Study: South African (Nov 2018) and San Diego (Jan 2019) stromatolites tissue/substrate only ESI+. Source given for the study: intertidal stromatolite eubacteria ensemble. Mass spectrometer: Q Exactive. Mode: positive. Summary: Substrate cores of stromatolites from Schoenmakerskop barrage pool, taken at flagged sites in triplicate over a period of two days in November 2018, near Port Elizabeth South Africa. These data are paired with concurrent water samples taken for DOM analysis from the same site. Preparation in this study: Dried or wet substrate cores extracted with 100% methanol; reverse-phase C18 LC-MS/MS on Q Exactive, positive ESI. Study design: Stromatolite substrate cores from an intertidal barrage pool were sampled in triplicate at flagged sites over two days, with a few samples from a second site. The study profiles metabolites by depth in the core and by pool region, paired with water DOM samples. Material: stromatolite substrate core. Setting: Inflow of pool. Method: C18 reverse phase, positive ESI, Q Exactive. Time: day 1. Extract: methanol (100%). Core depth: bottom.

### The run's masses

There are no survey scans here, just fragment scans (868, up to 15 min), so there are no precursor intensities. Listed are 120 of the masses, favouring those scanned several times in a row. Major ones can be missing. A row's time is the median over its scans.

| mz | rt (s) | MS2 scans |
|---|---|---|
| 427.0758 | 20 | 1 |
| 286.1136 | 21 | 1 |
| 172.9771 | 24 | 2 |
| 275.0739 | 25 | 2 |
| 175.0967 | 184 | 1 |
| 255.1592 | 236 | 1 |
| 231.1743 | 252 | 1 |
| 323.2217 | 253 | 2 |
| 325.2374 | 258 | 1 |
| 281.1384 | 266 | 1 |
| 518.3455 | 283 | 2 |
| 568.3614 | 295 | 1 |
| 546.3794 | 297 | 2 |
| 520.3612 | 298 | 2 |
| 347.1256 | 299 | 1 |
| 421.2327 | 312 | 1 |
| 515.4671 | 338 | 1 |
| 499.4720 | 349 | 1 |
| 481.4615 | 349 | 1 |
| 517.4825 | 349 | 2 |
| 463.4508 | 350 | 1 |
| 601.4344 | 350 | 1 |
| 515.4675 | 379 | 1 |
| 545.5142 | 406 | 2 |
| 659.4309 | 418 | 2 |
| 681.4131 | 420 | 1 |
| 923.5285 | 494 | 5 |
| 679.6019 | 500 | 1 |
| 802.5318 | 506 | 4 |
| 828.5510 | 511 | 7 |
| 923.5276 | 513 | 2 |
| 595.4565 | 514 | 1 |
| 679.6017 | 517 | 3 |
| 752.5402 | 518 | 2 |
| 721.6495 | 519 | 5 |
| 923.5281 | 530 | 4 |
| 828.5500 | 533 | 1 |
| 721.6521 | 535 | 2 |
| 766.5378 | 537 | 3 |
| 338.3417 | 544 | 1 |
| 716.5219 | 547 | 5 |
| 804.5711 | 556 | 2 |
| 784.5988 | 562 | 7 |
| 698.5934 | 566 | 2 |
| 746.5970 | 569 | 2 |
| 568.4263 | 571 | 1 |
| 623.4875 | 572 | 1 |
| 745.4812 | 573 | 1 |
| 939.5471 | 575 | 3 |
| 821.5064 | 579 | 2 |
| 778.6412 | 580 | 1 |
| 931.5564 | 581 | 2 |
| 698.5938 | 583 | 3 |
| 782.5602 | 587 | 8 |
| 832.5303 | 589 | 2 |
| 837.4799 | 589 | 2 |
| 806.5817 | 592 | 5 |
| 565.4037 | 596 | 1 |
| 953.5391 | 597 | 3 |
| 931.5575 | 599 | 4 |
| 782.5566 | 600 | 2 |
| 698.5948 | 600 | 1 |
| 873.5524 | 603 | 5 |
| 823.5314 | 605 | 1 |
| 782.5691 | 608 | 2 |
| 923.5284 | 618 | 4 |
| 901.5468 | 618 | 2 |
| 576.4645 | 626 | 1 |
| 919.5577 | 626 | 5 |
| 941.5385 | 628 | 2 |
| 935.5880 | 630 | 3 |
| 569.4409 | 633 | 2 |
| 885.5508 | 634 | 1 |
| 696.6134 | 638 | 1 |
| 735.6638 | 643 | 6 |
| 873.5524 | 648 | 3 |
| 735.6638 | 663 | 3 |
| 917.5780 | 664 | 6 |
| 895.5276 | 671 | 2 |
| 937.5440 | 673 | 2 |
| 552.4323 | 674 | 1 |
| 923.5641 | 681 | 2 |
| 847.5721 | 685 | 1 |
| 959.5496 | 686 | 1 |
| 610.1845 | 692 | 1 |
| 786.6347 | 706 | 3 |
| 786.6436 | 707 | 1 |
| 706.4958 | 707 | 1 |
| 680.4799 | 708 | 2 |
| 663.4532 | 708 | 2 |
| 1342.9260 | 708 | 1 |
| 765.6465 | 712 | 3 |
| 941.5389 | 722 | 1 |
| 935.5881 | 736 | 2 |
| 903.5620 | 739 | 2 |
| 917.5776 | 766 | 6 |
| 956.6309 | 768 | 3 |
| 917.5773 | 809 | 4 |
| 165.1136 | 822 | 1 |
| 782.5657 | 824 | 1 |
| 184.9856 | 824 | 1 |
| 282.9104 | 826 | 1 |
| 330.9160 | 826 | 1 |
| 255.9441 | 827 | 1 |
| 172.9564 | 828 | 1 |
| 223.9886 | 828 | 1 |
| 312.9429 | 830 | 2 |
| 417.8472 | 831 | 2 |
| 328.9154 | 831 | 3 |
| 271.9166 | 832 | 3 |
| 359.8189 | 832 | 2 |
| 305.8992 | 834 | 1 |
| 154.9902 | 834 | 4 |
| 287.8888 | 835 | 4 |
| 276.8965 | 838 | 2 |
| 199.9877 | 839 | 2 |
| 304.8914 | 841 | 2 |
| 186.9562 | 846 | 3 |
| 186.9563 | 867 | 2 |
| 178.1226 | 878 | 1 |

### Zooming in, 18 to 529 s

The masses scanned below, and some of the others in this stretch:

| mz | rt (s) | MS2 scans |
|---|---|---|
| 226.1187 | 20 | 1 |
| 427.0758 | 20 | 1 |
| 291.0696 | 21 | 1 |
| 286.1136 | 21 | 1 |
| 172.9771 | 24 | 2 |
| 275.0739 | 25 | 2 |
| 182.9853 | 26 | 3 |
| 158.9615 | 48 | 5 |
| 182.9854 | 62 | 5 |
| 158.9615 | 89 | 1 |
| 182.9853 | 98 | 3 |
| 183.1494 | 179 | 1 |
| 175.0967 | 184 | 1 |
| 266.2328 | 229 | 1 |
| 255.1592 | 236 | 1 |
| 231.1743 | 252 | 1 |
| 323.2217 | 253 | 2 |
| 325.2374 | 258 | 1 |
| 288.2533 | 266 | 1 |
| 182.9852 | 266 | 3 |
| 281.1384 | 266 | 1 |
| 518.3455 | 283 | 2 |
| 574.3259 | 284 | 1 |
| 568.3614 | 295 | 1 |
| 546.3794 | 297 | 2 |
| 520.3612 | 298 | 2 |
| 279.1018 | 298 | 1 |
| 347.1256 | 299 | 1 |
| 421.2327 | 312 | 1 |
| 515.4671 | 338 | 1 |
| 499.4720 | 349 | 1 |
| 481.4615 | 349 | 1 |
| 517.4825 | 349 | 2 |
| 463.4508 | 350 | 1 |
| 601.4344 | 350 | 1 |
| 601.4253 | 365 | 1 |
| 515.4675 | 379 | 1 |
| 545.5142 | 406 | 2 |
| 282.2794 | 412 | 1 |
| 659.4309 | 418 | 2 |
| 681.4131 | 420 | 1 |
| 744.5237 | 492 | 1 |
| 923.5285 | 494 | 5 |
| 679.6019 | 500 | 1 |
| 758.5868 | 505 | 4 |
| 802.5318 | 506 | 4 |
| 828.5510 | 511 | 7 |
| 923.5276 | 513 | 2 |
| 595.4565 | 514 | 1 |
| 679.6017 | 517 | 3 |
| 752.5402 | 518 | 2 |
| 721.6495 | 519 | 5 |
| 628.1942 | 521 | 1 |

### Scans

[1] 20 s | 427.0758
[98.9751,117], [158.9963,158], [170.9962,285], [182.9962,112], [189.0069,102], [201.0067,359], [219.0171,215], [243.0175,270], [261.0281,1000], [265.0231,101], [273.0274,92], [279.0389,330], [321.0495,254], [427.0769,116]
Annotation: Likely metal adduct ion. (p = 0.58)

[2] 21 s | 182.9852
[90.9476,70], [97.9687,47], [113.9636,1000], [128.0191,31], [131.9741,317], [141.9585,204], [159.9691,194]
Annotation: Likely inorganic or metal-containing ion. (p = 0.80)

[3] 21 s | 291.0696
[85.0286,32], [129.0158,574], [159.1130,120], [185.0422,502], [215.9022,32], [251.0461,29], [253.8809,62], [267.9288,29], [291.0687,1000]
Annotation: Best ion formula, uncertain: C9H16NaO9+. (p = 0.63).
Structure candidates for C9H16O9 [M+Na]+, most likely first:
2-(beta-mannosyl)-glyceric acid, O=C(O)C(CO)OC1OC(CO)C(O)C(O)C1O (0.13)
beta-mannosylglycerate, O=C(OC1OC(CO)C(O)C(O)C1O)C(O)CO (0.04)
none of these (0.83)
Peak formulas, by exact mass:
291.0687 C9H16NaO9+ (precursor)
185.0422 C6H10NaO5+
129.0158 C3H6NaO4+
85.0286 C4H5O2+

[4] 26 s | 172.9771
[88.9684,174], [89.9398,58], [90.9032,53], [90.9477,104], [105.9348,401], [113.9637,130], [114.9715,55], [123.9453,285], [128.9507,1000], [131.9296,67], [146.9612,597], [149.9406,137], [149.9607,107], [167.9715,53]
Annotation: Likely inorganic or metal-containing ion. (p = 0.80)

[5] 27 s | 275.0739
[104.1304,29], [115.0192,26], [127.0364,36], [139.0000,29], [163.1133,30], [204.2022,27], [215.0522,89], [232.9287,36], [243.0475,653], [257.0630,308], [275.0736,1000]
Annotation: Best ion formula, uncertain: C9H16NaO8+. This ion alone may not settle the call. (p = 0.57).
Peak formulas, by exact mass:
275.0736 C9H16NaO8+ (precursor)
257.0630 C9H14NaO7+ (loss of H2O)
243.0475 C8H12NaO7+ (loss of CH4O)
215.0522 C7H12NaO6+ (loss of C2H4O2)
139.0000 C4H4NaO4+
127.0364 C4H8NaO3+

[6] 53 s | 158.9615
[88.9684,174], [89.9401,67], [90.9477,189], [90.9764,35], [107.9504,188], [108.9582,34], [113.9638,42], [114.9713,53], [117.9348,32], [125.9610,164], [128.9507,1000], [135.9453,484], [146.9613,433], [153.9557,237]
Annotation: Likely salt cluster ion. (p = 0.80)

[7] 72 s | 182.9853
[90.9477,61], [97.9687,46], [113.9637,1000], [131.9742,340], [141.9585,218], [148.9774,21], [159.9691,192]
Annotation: Likely inorganic or metal-containing ion. (p = 0.80)

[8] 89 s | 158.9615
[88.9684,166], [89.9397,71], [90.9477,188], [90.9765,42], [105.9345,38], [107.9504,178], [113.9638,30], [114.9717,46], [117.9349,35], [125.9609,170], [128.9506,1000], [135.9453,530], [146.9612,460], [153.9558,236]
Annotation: Likely salt cluster ion. (p = 0.80)

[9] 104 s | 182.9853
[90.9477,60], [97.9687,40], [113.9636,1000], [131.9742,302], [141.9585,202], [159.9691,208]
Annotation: Likely inorganic or metal-containing ion. (p = 0.80)

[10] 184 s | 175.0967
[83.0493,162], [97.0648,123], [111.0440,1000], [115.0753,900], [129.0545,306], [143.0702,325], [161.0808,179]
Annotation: [M+H]+ of C8H14O4, probably Dimethyl adipate, COC(=O)CCCCC(=O)OC. (p = 0.75). Class: Fatty Acyls.
Structure candidates for C8H14O4 [M+H]+, most likely first:
Dimethyl adipate, COC(=O)CCCCC(=O)OC (0.75)
none of these (0.25)
Peak formulas, by exact mass:
161.0808 C7H13O4+ (loss of CH2)
143.0702 C7H11O3+ (loss of CH4O)
129.0545 C6H9O3+ (loss of C2H6O)
115.0753 C6H11O2+ (*CCCCC(=O)OC)
111.0440 C6H7O2+
97.0648 C6H9O+ (loss of C2H6O3)
83.0493 C5H7O+ (loss of C3H8O3)

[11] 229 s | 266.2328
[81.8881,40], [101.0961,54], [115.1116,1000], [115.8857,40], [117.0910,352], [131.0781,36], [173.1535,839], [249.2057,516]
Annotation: [M+NH4]+ of C13H28O4, probably Tri(propylene glycol) butyl ether, CCCCOCC(C)OCC(C)OCC(C)O. (p = 0.71).
Structure candidates for C13H28O4 [M+NH4]+, most likely first:
Tri(propylene glycol) butyl ether, CCCCOCC(C)OCC(C)OCC(C)O (0.71)
3-[3-(3-butoxypropoxy)propoxy]propan-1-ol, CCCCOCCCOCCCOCCCO (0.08)
none of these (0.21)
Peak formulas, by exact mass:
249.2057 C13H29O4+ (loss of NH3)
173.1535 C10H21O2+ (*C(C)COC(C)COCCCC)
117.0910 C6H13O2+ (*CC(C)OCC(C)O)
115.1116 C7H15O+ (*C(C)COCCCC)
101.0961 C6H13O+

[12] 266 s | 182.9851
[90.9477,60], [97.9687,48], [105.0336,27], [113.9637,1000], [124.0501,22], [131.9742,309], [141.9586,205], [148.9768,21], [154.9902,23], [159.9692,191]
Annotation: Likely inorganic or metal-containing ion. (p = 0.80)

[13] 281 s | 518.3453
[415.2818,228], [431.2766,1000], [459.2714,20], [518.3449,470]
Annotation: Best ion formula, uncertain: C28H49NNaO6+. This scan alone may not settle the call. (p = 0.74).
Peak formulas, by exact mass:
518.3449 C28H49NNaO6+ (precursor)
431.2766 C24H40NaO5+ (loss of C4H9NO)
415.2818 C24H40NaO4+

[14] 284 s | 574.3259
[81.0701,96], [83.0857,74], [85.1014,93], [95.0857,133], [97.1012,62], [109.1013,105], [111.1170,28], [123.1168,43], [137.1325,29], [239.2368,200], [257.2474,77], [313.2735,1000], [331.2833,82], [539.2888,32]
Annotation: A weak lead: SQMG 16:0, C25H48O11S, [M+NH4]+. (p = 0.59).
Peak formulas, by exact mass:
331.2833 C19H39O4+
313.2735 C19H37O3+
257.2474 C16H33O2+
239.2368 C16H31O+
123.1168 C9H15+
109.1013 C8H13+
97.1012 C7H13+
95.0857 C7H11+
85.1014 C6H13+
83.0857 C6H11+
81.0701 C6H9+

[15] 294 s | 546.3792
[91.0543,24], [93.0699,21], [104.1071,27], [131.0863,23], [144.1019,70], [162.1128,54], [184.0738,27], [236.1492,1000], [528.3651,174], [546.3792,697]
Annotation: [M+H]+ of LDGTS 22:6, C32H51NO6 (rule-based lipid annotation).
Peak formulas, by exact mass:
546.3792 C32H52NO6+ (precursor)
236.1492 C10H22NO5+
162.1128 C7H16NO3+
144.1019 C7H14NO2+

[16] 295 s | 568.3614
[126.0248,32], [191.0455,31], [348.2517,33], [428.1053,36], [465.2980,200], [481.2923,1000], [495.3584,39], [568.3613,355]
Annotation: Elutes with scan 15, and the two masses fit one molecule, C32H51NO6, as [M+H]+ there and [M+Na]+ here. Probably LDGTS 22:6, C32H51NO6, as [M+Na]+. This ion alone may not settle the call. (p = 0.74).
Peak formulas, by exact mass:
568.3613 C32H51NNaO6+ (precursor)
481.2923 C28H42NaO5+ (loss of C4H9NO)

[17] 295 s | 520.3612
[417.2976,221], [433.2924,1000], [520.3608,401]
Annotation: Best ion formula, uncertain: C28H51NNaO6+. This scan alone may not settle the call. (p = 0.83).
Peak formulas, by exact mass:
520.3608 C28H51NNaO6+ (precursor)
433.2924 C24H42NaO5+ (loss of C4H9NO)
417.2976 C24H42NaO4+

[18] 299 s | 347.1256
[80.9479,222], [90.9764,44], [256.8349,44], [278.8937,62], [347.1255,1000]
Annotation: Composition C20H20NaO4+; not identified further. This ion alone may not settle the call.

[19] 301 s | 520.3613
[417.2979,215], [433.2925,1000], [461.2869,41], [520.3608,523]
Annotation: Best ion formula, uncertain: C28H51NNaO6+. This scan alone may not settle the call. (p = 0.82).
Peak formulas, by exact mass:
520.3608 C28H51NNaO6+ (precursor)
461.2869 C25H42NaO6+ (loss of C3H9N)
433.2925 C24H42NaO5+ (loss of C4H9NO)
417.2979 C24H42NaO4+

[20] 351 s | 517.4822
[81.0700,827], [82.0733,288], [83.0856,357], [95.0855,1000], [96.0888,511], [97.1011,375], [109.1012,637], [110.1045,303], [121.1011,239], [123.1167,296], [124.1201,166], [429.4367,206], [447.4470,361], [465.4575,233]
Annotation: Best ion formula, uncertain: C31H65O5+. (p = 0.74).
Peak formulas, by exact mass:
123.1167 C9H15+
121.1011 C9H13+
109.1012 C8H13+
97.1011 C7H13+
95.0855 C7H11+
83.0856 C6H11+
81.0700 C6H9+

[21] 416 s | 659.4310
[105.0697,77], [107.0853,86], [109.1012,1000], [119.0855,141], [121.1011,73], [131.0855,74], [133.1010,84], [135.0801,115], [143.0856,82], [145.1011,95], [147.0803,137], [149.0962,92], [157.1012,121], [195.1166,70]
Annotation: [M+H]+, C42H58O6, CC(=O)OC1CC(C)(C)C(=C=CC(C)=CC=CC(C)=CC=CC=C(C)C=CC=C(C)C(=O)CC23OC2(C)CC(O)CC3(C)C)C(C)(O)C1, Fucoxanthin [level 2].
Peak formulas, by exact mass:
195.1166 C15H15+
157.1012 C12H13+
149.0962 C10H13O+
147.0803 C10H11O+
145.1011 C11H13+
143.0856 C11H11+
135.0801 C9H11O+
133.1010 C10H13+
131.0855 C10H11+
121.1011 C9H13+
119.0855 C9H11+
109.1012 C8H13+
107.0853 C8H11+
105.0697 C8H9+

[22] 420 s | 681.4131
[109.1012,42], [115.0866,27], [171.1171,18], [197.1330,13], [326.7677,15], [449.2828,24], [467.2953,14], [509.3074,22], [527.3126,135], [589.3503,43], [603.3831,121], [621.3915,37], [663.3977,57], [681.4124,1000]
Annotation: Comes out with scan 21, and the two masses fit one molecule, C42H58O6, as [M+H]+ there and [M+Na]+ here. [M+Na]+ of C42H58O6; best candidate, uncertain: Fucoxanthin, CC(=O)OC1CC(C)(C)C(=C=CC(C)=CC=CC(C)=CC=CC=C(C)C=CC=C(C)C(=O)CC23OC2(C)CC(O)CC3(C)C)C(C)(O)C1. (p = 0.65).
Structure candidates for C42H58O6 [M+Na]+, most likely first:
Fucoxanthin, CC(=O)OC1CC(C)(C)C(=C=CC(C)=CC=CC(C)=CC=CC=C(C)C=CC=C(C)C(=O)CC23OC2(C)CC(O)CC3(C)C)C(C)(O)C1 (0.65)
none of these (0.35)
Peak formulas, by exact mass:
681.4124 C42H58NaO6+ (precursor)
621.3915 C40H54NaO4+ (loss of C2H4O2)
527.3126 C33H44NaO4+
467.2953 C33H39O2+
197.1330 C15H17+
171.1171 C13H15+
109.1012 C8H13+

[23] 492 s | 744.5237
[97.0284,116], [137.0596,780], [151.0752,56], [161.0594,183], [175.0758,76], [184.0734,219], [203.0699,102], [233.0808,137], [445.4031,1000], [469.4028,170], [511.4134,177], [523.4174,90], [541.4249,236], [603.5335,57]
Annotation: Best ion formula, uncertain: C40H74NO11+. (p = 0.68).
Peak formulas, by exact mass:
603.5335 C39H71O4+
445.4031 C30H53O2+
233.0808 C13H13O4+
203.0699 C12H11O3+
175.0758 C11H11O2+
161.0594 C10H9O2+
151.0752 C9H11O2+
137.0596 C8H9O2+
97.0284 C5H5O2+

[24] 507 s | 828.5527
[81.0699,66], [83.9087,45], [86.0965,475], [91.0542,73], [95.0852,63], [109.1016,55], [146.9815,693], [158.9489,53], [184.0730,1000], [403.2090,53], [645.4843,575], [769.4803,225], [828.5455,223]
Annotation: Best ion formula, uncertain: C46H80NNaO8P+. (p = 0.63). Class: Glycerophospholipids.
Peak formulas, by exact mass:
828.5455 C46H80NNaO8P+ (precursor)
769.4803 C43H71NaO8P+ (loss of C3H9N)
146.9815 C2H5NaO4P+
109.1016 C8H13+
95.0852 C7H11+
91.0542 C7H7+
86.0965 C5H12N+
81.0699 C6H9+

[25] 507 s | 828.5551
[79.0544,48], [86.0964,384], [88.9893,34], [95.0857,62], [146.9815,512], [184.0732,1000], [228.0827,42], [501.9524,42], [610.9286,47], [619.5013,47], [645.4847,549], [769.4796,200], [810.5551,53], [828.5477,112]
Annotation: Best ion formula, uncertain: C46H80NNaO8P+. (p = 0.63). Class: Glycerophospholipids.
Peak formulas, by exact mass:
828.5477 C46H80NNaO8P+ (precursor)
769.4796 C43H71NaO8P+ (loss of C3H9N)
146.9815 C2H5NaO4P+
95.0857 C7H11+
86.0964 C5H12N+
79.0544 C6H7+

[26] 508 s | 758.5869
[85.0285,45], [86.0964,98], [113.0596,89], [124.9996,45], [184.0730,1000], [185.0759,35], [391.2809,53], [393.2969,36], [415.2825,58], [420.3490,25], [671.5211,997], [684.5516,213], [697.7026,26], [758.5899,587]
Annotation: Low-mass fragments fit 113.0596 C6H9O2+, 86.0964 C5H12N+. No formula scored well. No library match.

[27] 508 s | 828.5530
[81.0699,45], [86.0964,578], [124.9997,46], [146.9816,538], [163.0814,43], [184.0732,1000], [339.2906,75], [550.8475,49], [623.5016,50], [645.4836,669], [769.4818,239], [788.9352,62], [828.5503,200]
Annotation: Best ion formula, uncertain: C46H80NNaO8P+. (p = 0.63). Class: Glycerophospholipids.
Peak formulas, by exact mass:
828.5503 C46H80NNaO8P+ (precursor)
339.2906 C21H39O3+
146.9816 C2H5NaO4P+
86.0964 C5H12N+
81.0699 C6H9+

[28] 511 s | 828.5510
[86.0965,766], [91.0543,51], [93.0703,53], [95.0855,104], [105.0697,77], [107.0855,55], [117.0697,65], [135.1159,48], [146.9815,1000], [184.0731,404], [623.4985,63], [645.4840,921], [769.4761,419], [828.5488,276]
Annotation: Likely formula C46H80NO8P ([M+Na]+, ion C46H80NNaO8P+). (p = 0.82). Class: Glycerophospholipids.
Peak formulas, by exact mass:
828.5488 C46H80NNaO8P+ (precursor)
769.4761 C43H71NaO8P+ (loss of C3H9N)
146.9815 C2H5NaO4P+
135.1159 C10H15+
117.0697 C9H9+
107.0855 C8H11+
105.0697 C8H9+
95.0855 C7H11+
93.0703 C7H9+
91.0543 C7H7+
86.0965 C5H12N+

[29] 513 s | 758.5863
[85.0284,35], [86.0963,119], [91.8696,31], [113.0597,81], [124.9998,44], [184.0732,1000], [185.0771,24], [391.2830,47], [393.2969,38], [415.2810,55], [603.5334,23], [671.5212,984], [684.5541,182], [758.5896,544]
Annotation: Low-mass fragments fit 113.0597 C6H9O2+, 86.0963 C5H12N+. No formula scored well. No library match.

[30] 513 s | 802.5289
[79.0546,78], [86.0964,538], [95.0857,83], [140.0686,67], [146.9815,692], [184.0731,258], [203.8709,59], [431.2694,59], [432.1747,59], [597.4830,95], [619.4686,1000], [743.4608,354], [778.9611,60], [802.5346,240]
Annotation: A weak lead: PC 38:9, C46H74NO8P, [M+H]+. What was isolated is the M+2 isotope of that ion. (p = 0.62)

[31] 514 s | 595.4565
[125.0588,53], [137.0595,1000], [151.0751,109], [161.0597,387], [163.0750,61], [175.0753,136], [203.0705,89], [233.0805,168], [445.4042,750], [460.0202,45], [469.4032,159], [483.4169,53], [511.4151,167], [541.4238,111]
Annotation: Likely formula C35H62O7 ([M+H]+, ion C35H63O7+). (p = 0.89). Class: Organooxygen compounds.
Peak formulas, by exact mass:
541.4238 C35H57O4+ (loss of 3 H2O)
511.4151 C34H55O3+
469.4032 C32H53O2+
445.4042 C30H53O2+
233.0805 C13H13O4+
203.0705 C12H11O3+
175.0753 C11H11O2+
163.0750 C10H11O2+
161.0597 C10H9O2+
151.0751 C9H11O2+
137.0595 C8H9O2+
125.0588 C7H9O2+

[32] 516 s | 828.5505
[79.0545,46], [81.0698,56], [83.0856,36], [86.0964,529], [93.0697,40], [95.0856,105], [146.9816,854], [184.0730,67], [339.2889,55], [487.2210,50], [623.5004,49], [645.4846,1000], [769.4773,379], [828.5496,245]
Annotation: Likely formula C46H80NO8P ([M+Na]+, ion C46H80NNaO8P+). (p = 0.81). Class: Glycerophospholipids.
Peak formulas, by exact mass:
828.5496 C46H80NNaO8P+ (precursor)
769.4773 C43H71NaO8P+ (loss of C3H9N)
487.2210 C25H37NaO6P+
339.2889 C21H39O3+
146.9816 C2H5NaO4P+
95.0856 C7H11+
93.0697 C7H9+
86.0964 C5H12N+
81.0698 C6H9+
79.0545 C6H7+

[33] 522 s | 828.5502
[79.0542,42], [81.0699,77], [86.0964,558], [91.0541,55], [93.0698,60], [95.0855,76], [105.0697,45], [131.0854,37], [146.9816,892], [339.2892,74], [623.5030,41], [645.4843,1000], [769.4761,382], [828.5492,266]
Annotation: Likely formula C46H80NO8P ([M+Na]+, ion C46H80NNaO8P+). (p = 0.80).
Peak formulas, by exact mass:
828.5492 C46H80NNaO8P+ (precursor)
769.4761 C43H71NaO8P+ (loss of C3H9N)
339.2892 C21H39O3+
146.9816 C2H5NaO4P+
105.0697 C8H9+
95.0855 C7H11+
93.0698 C7H9+
91.0541 C7H7+
86.0964 C5H12N+
81.0699 C6H9+
79.0542 C6H7+

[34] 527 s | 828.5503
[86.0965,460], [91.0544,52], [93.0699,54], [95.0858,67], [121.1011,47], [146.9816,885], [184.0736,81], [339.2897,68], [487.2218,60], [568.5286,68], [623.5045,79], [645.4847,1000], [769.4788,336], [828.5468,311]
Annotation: Likely formula C46H80NO8P ([M+Na]+, ion C46H80NNaO8P+). (p = 0.80). Class: Glycerophospholipids.
Peak formulas, by exact mass:
828.5468 C46H80NNaO8P+ (precursor)
769.4788 C43H71NaO8P+ (loss of C3H9N)
623.5045 C41H67O4+
568.5286 C35H70NO4+
487.2218 C25H37NaO6P+
339.2897 C21H39O3+
146.9816 C2H5NaO4P+
121.1011 C9H13+
95.0858 C7H11+
93.0699 C7H9+
91.0544 C7H7+
86.0965 C5H12N+

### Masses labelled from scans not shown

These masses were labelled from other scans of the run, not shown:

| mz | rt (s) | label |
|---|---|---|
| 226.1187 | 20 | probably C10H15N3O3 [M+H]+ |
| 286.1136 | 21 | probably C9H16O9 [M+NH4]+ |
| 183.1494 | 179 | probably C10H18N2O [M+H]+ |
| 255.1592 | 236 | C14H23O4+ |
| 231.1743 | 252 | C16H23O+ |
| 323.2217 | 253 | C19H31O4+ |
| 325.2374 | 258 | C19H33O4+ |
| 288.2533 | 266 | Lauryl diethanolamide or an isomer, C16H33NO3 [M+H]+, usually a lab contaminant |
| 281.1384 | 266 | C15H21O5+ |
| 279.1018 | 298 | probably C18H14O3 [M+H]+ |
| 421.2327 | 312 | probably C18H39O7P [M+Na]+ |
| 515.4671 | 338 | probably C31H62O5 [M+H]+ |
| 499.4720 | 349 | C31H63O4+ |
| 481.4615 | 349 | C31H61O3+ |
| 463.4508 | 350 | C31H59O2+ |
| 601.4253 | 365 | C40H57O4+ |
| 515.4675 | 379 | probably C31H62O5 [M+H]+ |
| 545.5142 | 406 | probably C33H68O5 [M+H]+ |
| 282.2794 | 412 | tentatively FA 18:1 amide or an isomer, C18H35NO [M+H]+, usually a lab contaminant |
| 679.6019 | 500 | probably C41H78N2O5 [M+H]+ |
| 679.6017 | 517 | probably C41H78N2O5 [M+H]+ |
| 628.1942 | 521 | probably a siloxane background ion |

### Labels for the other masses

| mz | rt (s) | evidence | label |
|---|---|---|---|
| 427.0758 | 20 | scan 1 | probably a metal adduct ion |
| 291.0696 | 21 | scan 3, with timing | probably [M+Na]+ of the molecule that gives 286.1136 (C9H16O9) |
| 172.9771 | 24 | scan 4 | probably an inorganic or metal-containing ion |
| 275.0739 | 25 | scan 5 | tentatively C9H16NaO8+ |
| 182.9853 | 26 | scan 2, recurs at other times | probably an inorganic or metal-containing ion (perhaps background, or a peak's tail) |
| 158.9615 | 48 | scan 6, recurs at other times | probably a salt cluster ion (perhaps background, or a peak's tail) |
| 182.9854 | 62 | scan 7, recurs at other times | probably an inorganic or metal-containing ion (perhaps background, or a peak's tail) |
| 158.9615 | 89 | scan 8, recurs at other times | probably a salt cluster ion (perhaps background, or a peak's tail) |
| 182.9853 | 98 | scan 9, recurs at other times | probably an inorganic or metal-containing ion (perhaps background, or a peak's tail) |
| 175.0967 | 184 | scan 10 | likely Dimethyl adipate, C8H14O4 [M+H]+, usually a lab contaminant |
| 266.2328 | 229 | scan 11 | likely Tri(propylene glycol) butyl ether, C13H28O4 [M+NH4]+, usually a lab contaminant |
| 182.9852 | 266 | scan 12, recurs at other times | probably an inorganic or metal-containing ion (perhaps background, or a peak's tail) |
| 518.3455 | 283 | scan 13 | tentatively C28H49NNaO6+ |
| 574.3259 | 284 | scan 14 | tentatively SQMG 16:0, C25H48O11S [M+NH4]+ |
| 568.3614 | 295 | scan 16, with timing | probably [M+Na]+ of the molecule that gives 546.3794 (LDGTS 22:6) |
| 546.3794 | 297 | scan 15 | LDGTS 22:6, C32H51NO6 [M+H]+ |
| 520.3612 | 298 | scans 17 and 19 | tentatively C28H51NNaO6+ |
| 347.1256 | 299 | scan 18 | probably C20H20NaO4+ |
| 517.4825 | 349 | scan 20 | tentatively C31H65O5+ |
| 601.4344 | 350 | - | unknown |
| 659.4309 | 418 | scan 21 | putatively Fucoxanthin, C42H58O6 [M+H]+ |
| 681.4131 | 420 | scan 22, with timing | probably [M+Na]+ of the molecule that gives 659.4309 (putatively Fucoxanthin) |
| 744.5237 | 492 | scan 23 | tentatively C40H74NO11+ |
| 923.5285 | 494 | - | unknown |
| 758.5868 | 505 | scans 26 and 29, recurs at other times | unknown (perhaps background, or a peak's tail) |
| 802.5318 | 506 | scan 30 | perhaps an isotope peak of C46H75NO8P+ |
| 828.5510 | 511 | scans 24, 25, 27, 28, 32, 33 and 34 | probably C46H80NO8P [M+Na]+ |
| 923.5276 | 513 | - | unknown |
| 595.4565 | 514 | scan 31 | probably C35H62O7 [M+H]+ |
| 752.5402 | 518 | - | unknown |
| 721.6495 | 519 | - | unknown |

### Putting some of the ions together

- At 21 s, 2 masses probably come from one molecule, C9H16O9: 286.1136 [M+NH4]+ and 291.0696 [M+Na]+.
- At 297 s, 2 masses probably come from one molecule, LDGTS 22:6 (C32H51NO6): 546.3794 [M+H]+ and 568.3614 [M+Na]+.
- At 418 s, 2 masses probably come from one molecule, putatively Fucoxanthin (C42H58O6): 659.4309 [M+H]+ and 681.4131 [M+Na]+.